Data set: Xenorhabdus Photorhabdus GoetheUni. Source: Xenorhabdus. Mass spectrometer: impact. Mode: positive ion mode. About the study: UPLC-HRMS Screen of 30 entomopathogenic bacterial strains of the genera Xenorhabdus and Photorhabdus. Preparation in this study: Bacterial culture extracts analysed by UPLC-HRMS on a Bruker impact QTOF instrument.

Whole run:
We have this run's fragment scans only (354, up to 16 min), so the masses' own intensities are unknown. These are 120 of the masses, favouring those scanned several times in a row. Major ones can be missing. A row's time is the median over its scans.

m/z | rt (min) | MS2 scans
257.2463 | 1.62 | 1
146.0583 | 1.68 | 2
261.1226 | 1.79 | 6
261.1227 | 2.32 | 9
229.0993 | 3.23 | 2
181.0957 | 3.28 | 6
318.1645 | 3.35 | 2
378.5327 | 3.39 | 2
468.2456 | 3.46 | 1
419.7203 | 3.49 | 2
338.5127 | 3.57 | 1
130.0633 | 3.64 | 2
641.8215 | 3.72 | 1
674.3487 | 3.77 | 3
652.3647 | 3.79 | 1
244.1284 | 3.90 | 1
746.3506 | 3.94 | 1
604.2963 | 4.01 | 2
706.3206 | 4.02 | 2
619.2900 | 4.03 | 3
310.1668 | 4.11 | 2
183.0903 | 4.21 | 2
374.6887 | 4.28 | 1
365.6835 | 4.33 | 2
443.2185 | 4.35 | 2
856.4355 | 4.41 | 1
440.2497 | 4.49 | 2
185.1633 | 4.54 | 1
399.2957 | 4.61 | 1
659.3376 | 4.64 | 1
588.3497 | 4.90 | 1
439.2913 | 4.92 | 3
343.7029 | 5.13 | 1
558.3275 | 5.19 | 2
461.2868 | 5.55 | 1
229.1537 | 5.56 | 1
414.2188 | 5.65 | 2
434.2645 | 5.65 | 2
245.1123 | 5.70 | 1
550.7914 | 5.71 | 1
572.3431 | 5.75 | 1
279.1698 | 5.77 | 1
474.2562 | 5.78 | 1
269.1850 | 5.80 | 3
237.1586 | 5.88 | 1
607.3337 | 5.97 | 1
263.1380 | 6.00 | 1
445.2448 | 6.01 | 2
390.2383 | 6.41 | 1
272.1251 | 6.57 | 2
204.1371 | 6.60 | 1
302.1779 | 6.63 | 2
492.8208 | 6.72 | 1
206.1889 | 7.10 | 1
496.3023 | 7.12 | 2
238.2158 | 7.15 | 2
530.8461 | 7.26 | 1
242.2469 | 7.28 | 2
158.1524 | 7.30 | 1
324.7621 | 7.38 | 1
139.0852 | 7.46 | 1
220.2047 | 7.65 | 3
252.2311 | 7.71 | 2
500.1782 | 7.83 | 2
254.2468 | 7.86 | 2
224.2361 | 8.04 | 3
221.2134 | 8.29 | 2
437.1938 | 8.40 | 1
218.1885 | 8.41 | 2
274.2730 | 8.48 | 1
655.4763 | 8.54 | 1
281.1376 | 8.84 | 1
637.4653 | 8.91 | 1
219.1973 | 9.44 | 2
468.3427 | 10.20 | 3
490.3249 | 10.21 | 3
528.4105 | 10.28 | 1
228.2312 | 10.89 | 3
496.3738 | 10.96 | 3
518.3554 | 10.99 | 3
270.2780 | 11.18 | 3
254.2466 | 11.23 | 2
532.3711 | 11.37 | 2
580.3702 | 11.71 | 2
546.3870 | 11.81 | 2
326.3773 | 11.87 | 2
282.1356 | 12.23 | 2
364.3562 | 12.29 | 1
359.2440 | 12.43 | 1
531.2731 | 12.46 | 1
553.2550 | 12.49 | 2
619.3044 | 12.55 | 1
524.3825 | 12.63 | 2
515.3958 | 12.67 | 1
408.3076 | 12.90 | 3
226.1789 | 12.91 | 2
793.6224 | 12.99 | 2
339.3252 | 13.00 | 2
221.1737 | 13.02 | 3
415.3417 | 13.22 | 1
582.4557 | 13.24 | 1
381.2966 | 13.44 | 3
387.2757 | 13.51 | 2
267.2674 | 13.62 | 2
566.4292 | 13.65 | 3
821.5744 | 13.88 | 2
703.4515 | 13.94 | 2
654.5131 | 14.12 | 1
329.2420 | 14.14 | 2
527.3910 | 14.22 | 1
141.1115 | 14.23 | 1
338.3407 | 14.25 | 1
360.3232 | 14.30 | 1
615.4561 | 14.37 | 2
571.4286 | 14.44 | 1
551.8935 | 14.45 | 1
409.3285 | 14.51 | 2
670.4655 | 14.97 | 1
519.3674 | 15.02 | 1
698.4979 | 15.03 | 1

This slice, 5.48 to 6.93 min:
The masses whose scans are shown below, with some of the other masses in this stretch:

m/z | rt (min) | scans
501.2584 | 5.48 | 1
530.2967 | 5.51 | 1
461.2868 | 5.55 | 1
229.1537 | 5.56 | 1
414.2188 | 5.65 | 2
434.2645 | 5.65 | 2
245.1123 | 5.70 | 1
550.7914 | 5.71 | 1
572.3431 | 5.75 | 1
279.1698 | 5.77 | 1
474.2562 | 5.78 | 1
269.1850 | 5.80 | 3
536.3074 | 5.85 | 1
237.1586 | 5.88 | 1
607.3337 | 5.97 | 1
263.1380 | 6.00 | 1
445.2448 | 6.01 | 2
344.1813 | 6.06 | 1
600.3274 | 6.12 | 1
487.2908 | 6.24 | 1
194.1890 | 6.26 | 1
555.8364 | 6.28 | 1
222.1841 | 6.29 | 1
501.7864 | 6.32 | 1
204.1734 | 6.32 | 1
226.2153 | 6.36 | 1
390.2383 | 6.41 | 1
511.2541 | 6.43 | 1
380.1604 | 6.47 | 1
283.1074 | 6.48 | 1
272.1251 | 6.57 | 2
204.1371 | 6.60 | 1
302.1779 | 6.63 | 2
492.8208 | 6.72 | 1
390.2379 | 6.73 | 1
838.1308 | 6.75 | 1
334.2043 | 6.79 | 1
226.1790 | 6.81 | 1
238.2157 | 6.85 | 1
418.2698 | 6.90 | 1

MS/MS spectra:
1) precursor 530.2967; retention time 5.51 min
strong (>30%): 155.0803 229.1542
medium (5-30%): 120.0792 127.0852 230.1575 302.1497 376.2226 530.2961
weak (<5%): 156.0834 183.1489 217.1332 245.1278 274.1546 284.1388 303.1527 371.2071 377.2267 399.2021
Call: C27H40N5O6+; most likely C27H39N5O6 as [M+H]+. No structure assigned. Estimated probability 0.98.
Annotated peaks: 530.2961 C27H40N5O6+ precursor | 302.1497 C16H20N3O3+ | 155.0803 C7H11N2O2+ | 127.0852 C6H11N2O+ | 120.0792 C8H10N+
Possible structures for C27H39N5O6 [M+H]+ (probability): CCC(C)C(NC(=O)C1CCCN1C(=O)C(Cc1ccccc1)NC(=O)C1CCCN1C(=O)CN)C(=O)O: 49% | CC(C)CC(NC(=O)C1CCCN1C(=O)C(Cc1ccccc1)NC(=O)C1CCCN1C(=O)CN)C(=O)O: 21% | none of these: 30%

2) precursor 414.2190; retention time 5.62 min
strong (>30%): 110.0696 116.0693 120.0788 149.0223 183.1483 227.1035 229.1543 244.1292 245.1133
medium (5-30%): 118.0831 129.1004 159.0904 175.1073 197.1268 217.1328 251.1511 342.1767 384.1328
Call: Small ions: 116.0693 C5H10NO2+.

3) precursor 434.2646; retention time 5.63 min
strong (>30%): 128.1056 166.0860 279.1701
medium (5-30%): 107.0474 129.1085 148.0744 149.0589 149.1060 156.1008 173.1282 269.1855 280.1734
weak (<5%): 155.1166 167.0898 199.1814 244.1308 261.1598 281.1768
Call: C23H36N3O5+; most likely C23H35N3O5 as [M+H]+. No structure assigned. Estimated probability 0.99. Likely class: Carboxylic acids and derivatives.
Annotated peaks: 173.1282 C8H17N2O2+ | 166.0860 C9H12NO2+ | 156.1008 C8H14NO2+ | 155.1166 C8H15N2O+ | 149.1060 C9H13N2+ | 149.0589 C9H9O2+ | 148.0744 C9H10NO+ | 128.1056 C7H14NO+ | 107.0474 C7H7O+
Possible structures for C23H35N3O5 [M+H]+ (probability): CC(=O)NC(CC(C)C)C(=O)NC(CC(C)C)C(=O)NC(C=O)Cc1ccc(O)cc1 (in silico): 13% | none of these: 87%

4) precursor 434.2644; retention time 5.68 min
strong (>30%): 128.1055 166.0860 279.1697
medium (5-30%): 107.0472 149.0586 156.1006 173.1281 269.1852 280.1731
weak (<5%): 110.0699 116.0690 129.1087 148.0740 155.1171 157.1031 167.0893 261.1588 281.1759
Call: C23H36N3O5+; most likely C23H35N3O5 as [M+H]+. No structure assigned. Estimated probability 0.99.
Annotated peaks: 173.1281 C8H17N2O2+ | 166.0860 C9H12NO2+ | 156.1006 C8H14NO2+ | 149.0586 C9H9O2+ | 148.0740 C9H10NO+ | 128.1055 C7H14NO+ | 107.0472 C7H7O+
Possible structures for C23H35N3O5 [M+H]+ (probability): CC(=O)NC(CC(C)C)C(=O)NC(CC(C)C)C(=O)NC(C=O)Cc1ccc(O)cc1 (in silico): 13% | none of these: 87%

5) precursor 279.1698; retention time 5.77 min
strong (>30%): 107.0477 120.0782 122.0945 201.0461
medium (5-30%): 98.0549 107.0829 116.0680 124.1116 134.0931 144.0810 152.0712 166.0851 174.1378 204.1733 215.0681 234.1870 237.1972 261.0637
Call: Small ions: 124.1116 C8H14N+, 116.0680 C5H10NO2+.

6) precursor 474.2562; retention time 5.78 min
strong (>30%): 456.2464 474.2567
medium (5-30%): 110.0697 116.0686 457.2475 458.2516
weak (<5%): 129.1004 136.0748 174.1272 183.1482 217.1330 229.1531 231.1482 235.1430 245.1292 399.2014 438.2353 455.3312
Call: Mass differences fit H2O to 456.2464. Small ions: 116.0686 C5H10NO2+. Tentative formulas, best first: C25H36N3O6+ 0.39; C23H37N3NaO6+ 0.12.

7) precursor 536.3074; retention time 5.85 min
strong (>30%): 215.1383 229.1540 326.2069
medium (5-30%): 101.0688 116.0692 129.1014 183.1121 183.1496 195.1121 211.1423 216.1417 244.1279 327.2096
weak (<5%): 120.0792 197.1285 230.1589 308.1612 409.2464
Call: Composition C26H42N5O7+; not identified further. Estimated probability 0.95.
Annotated peaks: 409.2464 C25H33N2O3+ | 211.1423 C11H19N2O2+ | 195.1121 C10H15N2O2+ | 183.1121 C9H15N2O2+ | 129.1014 C6H13N2O+ | 120.0792 C8H10N+ | 116.0692 C5H10NO2+

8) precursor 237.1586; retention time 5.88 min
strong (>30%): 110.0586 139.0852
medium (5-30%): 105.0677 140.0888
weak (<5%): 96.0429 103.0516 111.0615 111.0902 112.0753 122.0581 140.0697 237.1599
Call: C13H21N2O2+; most likely C13H20N2O2 as [M+H]+. No structure assigned. Estimated probability 0.96.
Annotated peaks: 237.1599 C13H21N2O2+ precursor | 139.0852 C7H11N2O+ (loss of C6H10O) | 110.0586 C6H8NO+ | 105.0677 C8H9+
Possible structures for C13H20N2O2 [M+H]+ (probability): Pyrrolizixenamide A, CCCCCC(=O)NC1=CC(=O)C2CCCN12: 14% | CCC(CC)C(=O)N1CCc2c(C)noc2C1: 5% | Cc1noc2c1CCN(C(=O)CC(C)(C)C)C2: 4% | none of these: 77%

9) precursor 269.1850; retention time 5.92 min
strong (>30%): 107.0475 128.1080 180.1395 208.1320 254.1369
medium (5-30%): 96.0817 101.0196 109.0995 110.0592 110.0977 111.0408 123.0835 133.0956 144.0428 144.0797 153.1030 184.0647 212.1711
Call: No annotation.

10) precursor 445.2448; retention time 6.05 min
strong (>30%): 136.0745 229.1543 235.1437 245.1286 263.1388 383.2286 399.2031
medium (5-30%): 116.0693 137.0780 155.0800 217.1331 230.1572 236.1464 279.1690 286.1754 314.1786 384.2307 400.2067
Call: Mass differences fit C2H6O to 399.2031. Small ions: 116.0693 C5H10NO2+.

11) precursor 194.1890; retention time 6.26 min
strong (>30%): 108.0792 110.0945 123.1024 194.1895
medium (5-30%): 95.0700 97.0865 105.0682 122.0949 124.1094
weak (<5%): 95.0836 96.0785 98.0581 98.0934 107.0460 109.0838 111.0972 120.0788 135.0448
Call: C13H24N+; most likely C13H23N as [M+H]+. No structure assigned. Estimated probability 0.91.
Annotated peaks: 194.1895 C13H24N+ precursor | 124.1094 C8H14N+ (loss of C5H10) | 122.0949 C8H12N+ (loss of C5H12) | 110.0945 C7H12N+ (loss of C6H12) | 108.0792 C7H10N+ (loss of C6H14) | 105.0682 C8H9+ | 96.0785 C6H10N+ (loss of C7H14) | 95.0836 C7H11+ (loss of C6H13N)
Possible structures for C13H23N [M+H]+ (probability): CCCCCCC=CC1=NCCCC1 (in silico): 14% | none of these: 86%

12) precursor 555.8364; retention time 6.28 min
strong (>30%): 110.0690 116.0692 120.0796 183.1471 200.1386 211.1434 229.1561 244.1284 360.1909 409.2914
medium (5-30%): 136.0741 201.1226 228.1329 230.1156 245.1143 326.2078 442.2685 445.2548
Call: Small ions: 116.0692 C5H10NO2+.

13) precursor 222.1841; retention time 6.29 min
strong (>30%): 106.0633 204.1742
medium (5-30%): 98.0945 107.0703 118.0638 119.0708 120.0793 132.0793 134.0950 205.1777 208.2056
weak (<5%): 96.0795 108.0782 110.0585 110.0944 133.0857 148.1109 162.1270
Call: C14H24NO+; most likely C14H23NO as [M+H]+. No structure assigned. Estimated probability 0.97. Likely class: Pyridines and derivatives.
Annotated peaks: 204.1742 C14H22N+ (loss of H2O) | 134.0950 C9H12N+ (loss of C5H12O) | 120.0793 C8H10N+ | 118.0638 C8H8N+ | 106.0633 C7H8N+ | 98.0945 C6H12N+
Possible structures for C14H23NO [M+H]+ (probability): 1-pyridin-2-ylnonan-1-ol, CCCCCCCCC(O)c1ccccn1: 16% | none of these: 84%

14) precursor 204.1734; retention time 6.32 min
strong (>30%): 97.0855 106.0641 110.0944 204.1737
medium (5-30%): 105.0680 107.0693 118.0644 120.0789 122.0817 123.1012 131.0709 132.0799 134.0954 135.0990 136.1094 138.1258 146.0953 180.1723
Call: Ion formula probably C14H22N+. Estimated probability 0.61.
Annotated peaks: 204.1737 C14H22N+ precursor | 146.0953 C10H12N+ (loss of C4H10) | 138.1258 C9H16N+ (loss of C5H6) | 136.1094 C9H14N+ (loss of C5H8) | 134.0954 C9H12N+ (loss of C5H10) | 132.0799 C9H10N+ (loss of C5H12) | 120.0789 C8H10N+ (loss of C6H12) | 118.0644 C8H8N+ (loss of C6H14) | 110.0944 C7H12N+ (loss of C7H10) | 106.0641 C7H8N+ (loss of C7H14) | 105.0680 C8H9+ (loss of C6H13N)

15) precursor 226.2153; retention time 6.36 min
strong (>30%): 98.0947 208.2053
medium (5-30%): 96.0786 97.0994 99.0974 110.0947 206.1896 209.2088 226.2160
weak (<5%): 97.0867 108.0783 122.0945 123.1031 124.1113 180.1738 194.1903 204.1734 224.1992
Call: Composition C14H28NO+; not identified further. Estimated probability 1.00.
Annotated peaks: 226.2160 C14H28NO+ precursor | 208.2053 C14H26N+ (loss of H2O) | 194.1903 C13H24N+ (loss of CH4O) | 122.0945 C8H12N+ | 110.0947 C7H12N+ | 108.0783 C7H10N+ | 98.0947 C6H12N+ | 97.0994 C7H13+ | 96.0786 C6H10N+

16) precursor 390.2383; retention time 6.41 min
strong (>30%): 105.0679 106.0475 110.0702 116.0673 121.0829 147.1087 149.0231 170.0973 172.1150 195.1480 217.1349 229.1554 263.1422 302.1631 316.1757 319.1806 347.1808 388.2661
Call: Ion formula probably C21H32N3O4+. A better scan would help confirm this. Estimated probability 0.76.
Annotated peaks: 319.1806 C21H23N2O+ | 302.1631 C20H20N3+ | 263.1422 C19H19O+ | 229.1554 C16H21O+ | 195.1480 C11H19N2O+ | 149.0231 C8H5O3+ | 110.0702 C5H8N3+ | 106.0475 C3H8NO3+ | 105.0679 C8H9+

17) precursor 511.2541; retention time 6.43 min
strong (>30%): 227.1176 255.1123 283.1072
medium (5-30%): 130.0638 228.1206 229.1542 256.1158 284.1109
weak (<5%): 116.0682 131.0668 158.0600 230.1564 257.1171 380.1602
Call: C27H35N4O6+; most likely C27H34N4O6 as [M+H]+. No structure assigned. Estimated probability 0.96.
Annotated peaks: 283.1072 C16H15N2O3+ | 227.1176 C14H15N2O+ | 130.0638 C9H8N+

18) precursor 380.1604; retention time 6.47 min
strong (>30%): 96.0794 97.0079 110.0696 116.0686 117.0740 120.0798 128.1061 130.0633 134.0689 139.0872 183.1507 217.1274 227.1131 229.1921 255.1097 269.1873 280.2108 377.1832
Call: Small ions: 116.0686 C5H10NO2+.

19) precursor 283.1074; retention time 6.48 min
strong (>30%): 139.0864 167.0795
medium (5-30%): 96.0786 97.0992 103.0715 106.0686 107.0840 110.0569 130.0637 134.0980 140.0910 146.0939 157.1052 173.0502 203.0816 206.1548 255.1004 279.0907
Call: Small ions: 97.0992 C7H13+.

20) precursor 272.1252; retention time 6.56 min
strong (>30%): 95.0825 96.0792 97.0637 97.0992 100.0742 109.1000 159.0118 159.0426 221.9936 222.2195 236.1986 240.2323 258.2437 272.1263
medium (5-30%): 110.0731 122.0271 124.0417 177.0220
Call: C14H19NNaO3+; most likely C14H19NO3 as [M+Na]+. No structure assigned. Another ion of the same compound would help confirm this. Estimated probability 0.70.
Annotated peaks: 159.0426 C10H7O2+ | 109.1000 C8H13+ | 100.0742 C5H10NO+ | 97.0992 C7H13+ | 97.0637 C6H9O+

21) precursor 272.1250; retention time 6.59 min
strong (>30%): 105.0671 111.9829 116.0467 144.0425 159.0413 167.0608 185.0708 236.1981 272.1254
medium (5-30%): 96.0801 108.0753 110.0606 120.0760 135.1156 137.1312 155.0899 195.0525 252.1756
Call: Ion formula probably C14H19NNaO3+. Another ion of the same compound would help confirm this.

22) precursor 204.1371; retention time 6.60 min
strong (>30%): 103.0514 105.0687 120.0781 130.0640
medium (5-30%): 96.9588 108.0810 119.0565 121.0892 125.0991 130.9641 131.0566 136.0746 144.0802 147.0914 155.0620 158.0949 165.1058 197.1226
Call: C13H18NO+; most likely C13H17NO as [M+H]+. No structure assigned. Estimated probability 0.78.
Annotated peaks: 158.0949 C11H12N+ (loss of C2H6O) | 144.0802 C10H10N+ (loss of C3H8O) | 136.0746 C8H10NO+ (loss of C5H8) | 130.0640 C9H8N+ (loss of C4H10O) | 120.0781 C8H10N+ (loss of C5H8O) | 108.0810 C7H10N+ (loss of C6H8O) | 105.0687 C8H9+ (loss of C5H9NO) | 103.0514 C8H7+

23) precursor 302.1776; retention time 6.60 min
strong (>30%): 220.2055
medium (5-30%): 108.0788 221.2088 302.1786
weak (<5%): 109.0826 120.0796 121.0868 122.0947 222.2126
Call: Tentative formulas, best first: C15H28NO3S+ 0.52. If right, neutral C15H27NO3S, [M+H]+. Under C15H28NO3S+: fragment formulas: 220.2055 C15H26N+, 120.0796 C8H10N+, 108.0788 C7H10N+.

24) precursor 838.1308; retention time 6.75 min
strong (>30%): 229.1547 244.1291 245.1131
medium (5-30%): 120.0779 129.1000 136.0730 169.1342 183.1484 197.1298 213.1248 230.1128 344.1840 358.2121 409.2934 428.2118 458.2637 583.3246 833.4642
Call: Unknown.

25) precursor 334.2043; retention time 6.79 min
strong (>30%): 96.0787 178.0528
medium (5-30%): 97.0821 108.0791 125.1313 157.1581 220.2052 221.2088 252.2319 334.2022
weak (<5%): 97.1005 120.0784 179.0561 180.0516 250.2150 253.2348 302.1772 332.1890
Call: Small ions: 125.1313 C9H17+. Tentative formulas, best first: C16H32NO4S+ 0.47.

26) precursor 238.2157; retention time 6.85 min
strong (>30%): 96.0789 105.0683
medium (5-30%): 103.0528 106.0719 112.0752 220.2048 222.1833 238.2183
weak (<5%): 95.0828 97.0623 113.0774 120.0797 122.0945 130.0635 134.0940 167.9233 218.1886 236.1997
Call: Ion formula probably C15H28NO+. Estimated probability 0.57.
Annotated peaks: 222.1833 C14H24NO+ (loss of CH4) | 220.2048 C15H26N+ (loss of H2O) | 122.0945 C8H12N+ | 120.0797 C8H10N+ | 112.0752 C6H10NO+ | 105.0683 C8H9+ | 103.0528 C8H7+ | 96.0789 C6H10N+

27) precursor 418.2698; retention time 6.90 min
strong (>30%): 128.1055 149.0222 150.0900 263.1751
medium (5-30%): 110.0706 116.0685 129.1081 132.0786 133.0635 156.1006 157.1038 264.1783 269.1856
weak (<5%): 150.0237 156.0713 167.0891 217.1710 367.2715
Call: C23H36N3O4+; most likely C23H35N3O4 as [M+H]+. No structure assigned. Estimated probability 0.89. Likely class: Carboxylic acids and derivatives.
Annotated peaks: 156.1006 C8H14NO2+ | 150.0900 C9H12NO+ | 149.0222 C8H5O3+ | 133.0635 C9H9O+ | 132.0786 C9H10N+ | 128.1055 C7H14NO+ | 116.0685 C5H10NO2+ | 110.0706 C5H8N3+
Possible structures for C23H35N3O4 [M+H]+ (probability): CC(=O)NC(CC(C)C)C(=O)NC(CC(C)C)C(=O)NC(C=O)Cc1ccccc1: 16% | none of these: 84%

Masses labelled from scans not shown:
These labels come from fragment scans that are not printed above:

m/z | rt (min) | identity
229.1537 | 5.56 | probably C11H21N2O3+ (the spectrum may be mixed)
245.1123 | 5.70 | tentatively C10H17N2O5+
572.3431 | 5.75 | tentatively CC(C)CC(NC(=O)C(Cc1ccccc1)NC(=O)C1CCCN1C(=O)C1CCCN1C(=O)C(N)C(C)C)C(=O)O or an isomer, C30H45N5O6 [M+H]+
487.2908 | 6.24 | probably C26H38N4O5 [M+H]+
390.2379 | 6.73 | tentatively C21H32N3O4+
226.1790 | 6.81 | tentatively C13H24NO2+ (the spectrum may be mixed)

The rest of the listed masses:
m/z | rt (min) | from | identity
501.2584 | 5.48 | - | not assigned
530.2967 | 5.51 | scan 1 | probably C27H39N5O6 [M+H]+
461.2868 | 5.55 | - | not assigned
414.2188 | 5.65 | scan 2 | not assigned
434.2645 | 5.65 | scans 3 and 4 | probably C23H35N3O5 [M+H]+
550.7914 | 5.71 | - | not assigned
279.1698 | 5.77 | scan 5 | not assigned
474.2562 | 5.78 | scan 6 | not assigned
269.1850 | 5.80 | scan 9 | not assigned
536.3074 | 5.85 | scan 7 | C26H42N5O7+
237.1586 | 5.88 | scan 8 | probably C13H20N2O2 [M+H]+
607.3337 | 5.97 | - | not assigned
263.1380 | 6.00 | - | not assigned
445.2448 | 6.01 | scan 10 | not assigned
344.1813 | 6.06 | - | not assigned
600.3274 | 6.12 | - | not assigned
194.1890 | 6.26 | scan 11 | probably C13H23N [M+H]+
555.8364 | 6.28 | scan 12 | not assigned
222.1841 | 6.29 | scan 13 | probably C14H23NO [M+H]+
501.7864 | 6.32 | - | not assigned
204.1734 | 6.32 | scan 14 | tentatively C14H22N+
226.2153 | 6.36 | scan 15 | C14H28NO+
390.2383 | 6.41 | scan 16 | tentatively C21H32N3O4+
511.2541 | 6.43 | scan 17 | probably C27H34N4O6 [M+H]+
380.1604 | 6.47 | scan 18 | not assigned
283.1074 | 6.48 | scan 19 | not assigned
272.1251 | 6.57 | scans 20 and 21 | probably C14H19NO3 [M+Na]+
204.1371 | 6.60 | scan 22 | probably C13H17NO [M+H]+
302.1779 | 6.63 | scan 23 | not assigned
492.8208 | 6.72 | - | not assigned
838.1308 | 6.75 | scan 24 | not assigned
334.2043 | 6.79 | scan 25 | not assigned
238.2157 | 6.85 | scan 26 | tentatively C15H28NO+
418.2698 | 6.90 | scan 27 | probably C23H35N3O4 [M+H]+